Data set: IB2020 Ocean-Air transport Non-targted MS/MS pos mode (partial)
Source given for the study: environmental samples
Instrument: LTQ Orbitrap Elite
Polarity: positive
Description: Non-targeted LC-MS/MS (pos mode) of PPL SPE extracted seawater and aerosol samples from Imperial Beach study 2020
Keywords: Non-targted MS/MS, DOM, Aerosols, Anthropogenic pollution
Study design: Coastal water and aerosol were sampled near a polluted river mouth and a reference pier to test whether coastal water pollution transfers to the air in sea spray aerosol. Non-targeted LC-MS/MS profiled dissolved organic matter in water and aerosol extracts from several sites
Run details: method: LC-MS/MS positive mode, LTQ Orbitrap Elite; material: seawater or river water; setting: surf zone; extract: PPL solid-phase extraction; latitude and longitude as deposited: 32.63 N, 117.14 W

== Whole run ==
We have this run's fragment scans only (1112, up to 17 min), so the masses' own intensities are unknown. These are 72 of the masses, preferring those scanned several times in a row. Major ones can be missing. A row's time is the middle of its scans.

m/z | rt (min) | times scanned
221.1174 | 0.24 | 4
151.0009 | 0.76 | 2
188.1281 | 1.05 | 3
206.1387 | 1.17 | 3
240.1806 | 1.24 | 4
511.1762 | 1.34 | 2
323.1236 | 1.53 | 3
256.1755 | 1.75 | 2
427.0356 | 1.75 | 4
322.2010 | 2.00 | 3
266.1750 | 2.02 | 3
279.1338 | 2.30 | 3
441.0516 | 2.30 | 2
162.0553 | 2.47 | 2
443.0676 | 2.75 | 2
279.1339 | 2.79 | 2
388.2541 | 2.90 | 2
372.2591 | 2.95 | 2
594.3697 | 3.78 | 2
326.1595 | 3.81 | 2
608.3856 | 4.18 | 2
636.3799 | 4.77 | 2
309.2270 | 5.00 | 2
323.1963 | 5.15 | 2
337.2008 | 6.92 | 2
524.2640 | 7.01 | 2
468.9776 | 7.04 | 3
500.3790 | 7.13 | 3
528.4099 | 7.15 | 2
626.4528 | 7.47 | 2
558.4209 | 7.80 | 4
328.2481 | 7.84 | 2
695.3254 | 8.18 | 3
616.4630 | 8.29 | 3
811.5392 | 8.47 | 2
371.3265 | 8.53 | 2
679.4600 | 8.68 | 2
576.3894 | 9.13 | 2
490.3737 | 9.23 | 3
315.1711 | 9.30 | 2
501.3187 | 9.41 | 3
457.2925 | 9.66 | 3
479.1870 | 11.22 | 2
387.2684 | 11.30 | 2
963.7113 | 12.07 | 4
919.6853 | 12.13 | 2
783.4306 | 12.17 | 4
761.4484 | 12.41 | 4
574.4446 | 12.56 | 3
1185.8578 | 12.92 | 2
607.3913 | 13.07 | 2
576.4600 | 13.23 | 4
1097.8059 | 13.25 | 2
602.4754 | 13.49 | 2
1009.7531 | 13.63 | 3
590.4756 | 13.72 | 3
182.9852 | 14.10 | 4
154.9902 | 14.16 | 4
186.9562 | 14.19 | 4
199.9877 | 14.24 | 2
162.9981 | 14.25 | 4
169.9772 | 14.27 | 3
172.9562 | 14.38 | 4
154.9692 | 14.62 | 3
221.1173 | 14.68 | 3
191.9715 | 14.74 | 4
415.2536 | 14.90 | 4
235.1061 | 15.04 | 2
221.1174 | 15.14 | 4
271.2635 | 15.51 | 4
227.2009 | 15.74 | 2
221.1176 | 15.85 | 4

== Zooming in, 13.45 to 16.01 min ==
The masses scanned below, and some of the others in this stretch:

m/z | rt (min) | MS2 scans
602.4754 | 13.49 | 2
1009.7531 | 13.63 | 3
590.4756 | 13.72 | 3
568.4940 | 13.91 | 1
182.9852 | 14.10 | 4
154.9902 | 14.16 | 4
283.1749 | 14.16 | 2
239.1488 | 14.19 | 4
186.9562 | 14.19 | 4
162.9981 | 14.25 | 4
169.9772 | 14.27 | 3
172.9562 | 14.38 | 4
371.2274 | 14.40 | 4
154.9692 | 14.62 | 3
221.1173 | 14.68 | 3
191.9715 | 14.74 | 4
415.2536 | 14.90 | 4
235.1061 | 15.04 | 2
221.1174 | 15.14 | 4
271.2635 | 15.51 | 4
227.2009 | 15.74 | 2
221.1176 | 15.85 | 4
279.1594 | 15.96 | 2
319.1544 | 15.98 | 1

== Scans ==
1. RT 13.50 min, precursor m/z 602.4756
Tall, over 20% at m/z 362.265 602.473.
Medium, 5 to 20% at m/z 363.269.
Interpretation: Ion C35H65NNaO5+, likely [M+Na]+ of C35H65NO5; structure open. Class: Carboxylic acids and derivatives.
Annotated peaks:
m/z 362.265 C20H37NNaO3+
m/z 602.473 precursor
Chance of each structure for C35H65NO5 [M+Na]+:
COC(=O)CNC(=O)CC(CCCCCCCCCCCC(C)C)OC(=O)CCC=CCCCCCCCC(C)C (0.13)
2-[9-[(Z)-pentadec-9-enoyl]oxyoctadecanoylamino]acetic acid, CCCCCC=CCCCCCCCC(=O)OC(CCCCCCCCC)CCCCCCCC(=O)NCC(=O)O (0.12)
CC(C)CCCCCCCC=CCCC(=O)OC(CCCCCCCCCCCCC(C)C)CC(=O)NCC(=O)O (in silico) (0.07)
none of these (0.68)

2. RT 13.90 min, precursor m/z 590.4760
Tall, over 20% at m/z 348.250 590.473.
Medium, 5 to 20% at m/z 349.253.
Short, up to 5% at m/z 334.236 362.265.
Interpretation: Ion C34H65NNaO5+, likely [M+Na]+ of C34H65NO5; structure open.
Annotated peaks:
m/z 348.250 C19H35NNaO3+
m/z 362.265 C20H37NNaO3+
m/z 590.473 precursor

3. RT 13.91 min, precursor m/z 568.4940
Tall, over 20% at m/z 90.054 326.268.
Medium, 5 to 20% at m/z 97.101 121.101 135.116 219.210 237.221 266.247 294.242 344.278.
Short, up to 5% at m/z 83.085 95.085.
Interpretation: Composition C34H66NO5+; not identified further. Class: Carboxylic acids and derivatives.
Annotated peaks:
m/z 83.085 C6H11+
m/z 90.054 C3H8NO2+
m/z 97.101 C7H13+
m/z 121.101 C9H13+
m/z 135.116 C10H15+
m/z 219.210 C16H27+
m/z 237.221 C16H29O+
m/z 266.247 C17H32NO+
m/z 294.242 C18H32NO2+
m/z 326.268 C19H36NO3+
m/z 344.278 C19H38NO4+

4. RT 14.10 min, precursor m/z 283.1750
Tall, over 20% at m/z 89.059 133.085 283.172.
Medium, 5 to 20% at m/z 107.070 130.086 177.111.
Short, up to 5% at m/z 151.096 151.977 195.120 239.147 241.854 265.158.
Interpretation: Level 2: Hexaethylene glycol | C12H26O7 | [M+H]+ | C(O)COCCOCCOCCOCCOCCO.
Annotated peaks:
m/z 89.059 C4H9O2+ from *CCOCCO
m/z 133.085 C6H13O3+ from *CCOCCOCCO
m/z 151.096 C6H15O4+ from *OCCOCCOCCO
m/z 177.111 C8H17O4+ from *CCOCCOCCOCCO
m/z 283.172 precursor

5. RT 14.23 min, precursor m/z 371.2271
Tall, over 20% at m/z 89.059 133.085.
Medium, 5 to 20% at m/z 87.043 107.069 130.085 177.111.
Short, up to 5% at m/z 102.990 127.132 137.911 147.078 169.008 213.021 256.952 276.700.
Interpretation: [M+H]+ of C16H34O9: Octaethylene glycol, OCCOCCOCCOCCOCCOCCOCCOCCO, or an isomer much like it.
Annotated peaks:
m/z 87.043 C4H7O2+
m/z 89.059 C4H9O2+
m/z 107.069 C4H11O3+
m/z 133.085 C6H13O3+
m/z 177.111 C8H17O4+
Chance of each structure for C16H34O9 [M+H]+:
Octaethylene glycol, OCCOCCOCCOCCOCCOCCOCCOCCO (0.45)
none of these (0.55)

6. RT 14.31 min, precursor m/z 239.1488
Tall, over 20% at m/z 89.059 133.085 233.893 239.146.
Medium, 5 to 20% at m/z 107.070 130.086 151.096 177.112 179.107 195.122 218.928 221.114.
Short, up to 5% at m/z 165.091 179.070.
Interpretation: Composition C10H23O6+; not identified further. May be an in-source fragment.
Annotated peaks:
m/z 89.059 C4H9O2+
m/z 107.070 C4H11O3+
m/z 133.085 C6H13O3+
m/z 151.096 C6H15O4+ (loss of C4H8O2)
m/z 177.112 C8H17O4+ (loss of C2H6O2)
m/z 195.122 C8H19O5+ (loss of C2H4O)
m/z 239.146 precursor

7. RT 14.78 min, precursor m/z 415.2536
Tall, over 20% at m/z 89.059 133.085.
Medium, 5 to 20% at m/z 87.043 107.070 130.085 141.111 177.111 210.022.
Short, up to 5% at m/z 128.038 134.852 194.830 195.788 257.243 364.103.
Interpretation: Ranked ion formulas (unconfirmed): C18H39O10+, score 0.64. If right, neutral C18H38O10, [M+H]+. If C18H39O10+: fragments: 177.111 C8H17O4+, 133.085 C6H13O3+, 107.070 C4H11O3+, 89.059 C4H9O2+, 87.043 C4H7O2+. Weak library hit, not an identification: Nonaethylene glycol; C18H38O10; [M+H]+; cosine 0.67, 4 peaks.

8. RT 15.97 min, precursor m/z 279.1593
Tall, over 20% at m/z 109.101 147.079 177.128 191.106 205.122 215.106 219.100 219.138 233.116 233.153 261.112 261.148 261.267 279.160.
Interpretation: Composition C16H23O4+; not identified further.
Annotated peaks:
m/z 109.101 C8H13+
m/z 147.079 C10H11O+
m/z 191.106 C12H15O2+ (loss of C4H8O2)
m/z 205.122 C13H17O2+ (loss of C3H6O2)
m/z 215.106 C14H15O2+
m/z 219.100 C13H15O3+ (loss of C3H8O)
m/z 233.116 C14H17O3+ (loss of C2H6O)
m/z 233.153 C15H21O2+ (loss of CH2O2)
m/z 261.148 C16H21O3+ (loss of H2O)
m/z 279.160 precursor

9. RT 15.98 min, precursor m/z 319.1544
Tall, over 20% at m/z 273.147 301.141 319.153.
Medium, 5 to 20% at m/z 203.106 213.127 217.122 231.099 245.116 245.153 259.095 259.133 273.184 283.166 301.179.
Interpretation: Composition C18H23O5+; not identified further.
Annotated peaks:
m/z 203.106 C13H15O2+
m/z 213.127 C15H17O+
m/z 217.122 C14H17O2+
m/z 245.116 C15H17O3+ (loss of C3H6O2)
m/z 245.153 C16H21O2+ (loss of C2H2O3)
m/z 259.095 C15H15O4+ (loss of C3H8O)
m/z 259.133 C16H19O3+ (loss of C2H4O2)
m/z 273.147 C17H21O3+ (loss of CH2O2)
m/z 301.141 C18H21O4+ (loss of H2O)
m/z 319.153 precursor

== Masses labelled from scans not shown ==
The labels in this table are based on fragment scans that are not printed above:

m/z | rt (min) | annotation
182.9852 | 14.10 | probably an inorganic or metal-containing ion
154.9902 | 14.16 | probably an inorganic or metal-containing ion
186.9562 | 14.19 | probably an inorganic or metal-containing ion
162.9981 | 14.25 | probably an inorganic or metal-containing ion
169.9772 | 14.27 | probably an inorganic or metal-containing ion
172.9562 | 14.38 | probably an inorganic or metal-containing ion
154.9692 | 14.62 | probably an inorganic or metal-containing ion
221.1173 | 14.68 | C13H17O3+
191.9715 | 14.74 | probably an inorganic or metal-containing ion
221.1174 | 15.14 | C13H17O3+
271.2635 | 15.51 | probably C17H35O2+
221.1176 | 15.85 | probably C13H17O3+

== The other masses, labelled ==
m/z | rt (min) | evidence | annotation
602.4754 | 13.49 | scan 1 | probably C35H65NO5 [M+Na]+
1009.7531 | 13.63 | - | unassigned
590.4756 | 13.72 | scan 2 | probably C34H65NO5 [M+Na]+
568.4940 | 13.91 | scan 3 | C34H66NO5+
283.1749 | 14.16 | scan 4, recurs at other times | putatively Hexaethylene glycol, C12H26O7 [M+H]+, usually a lab contaminant (perhaps background, or a peak's tail)
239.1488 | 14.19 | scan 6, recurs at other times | C10H23O6+ (perhaps background, or a peak's tail)
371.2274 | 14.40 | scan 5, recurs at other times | Octaethylene glycol or an isomer, C16H34O9 [M+H]+, usually a lab contaminant (perhaps background, or a peak's tail)
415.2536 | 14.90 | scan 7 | unassigned
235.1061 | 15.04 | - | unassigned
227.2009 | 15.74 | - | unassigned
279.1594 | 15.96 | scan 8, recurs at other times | C16H23O4+ (perhaps background, or a peak's tail)
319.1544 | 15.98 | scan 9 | C18H23O5+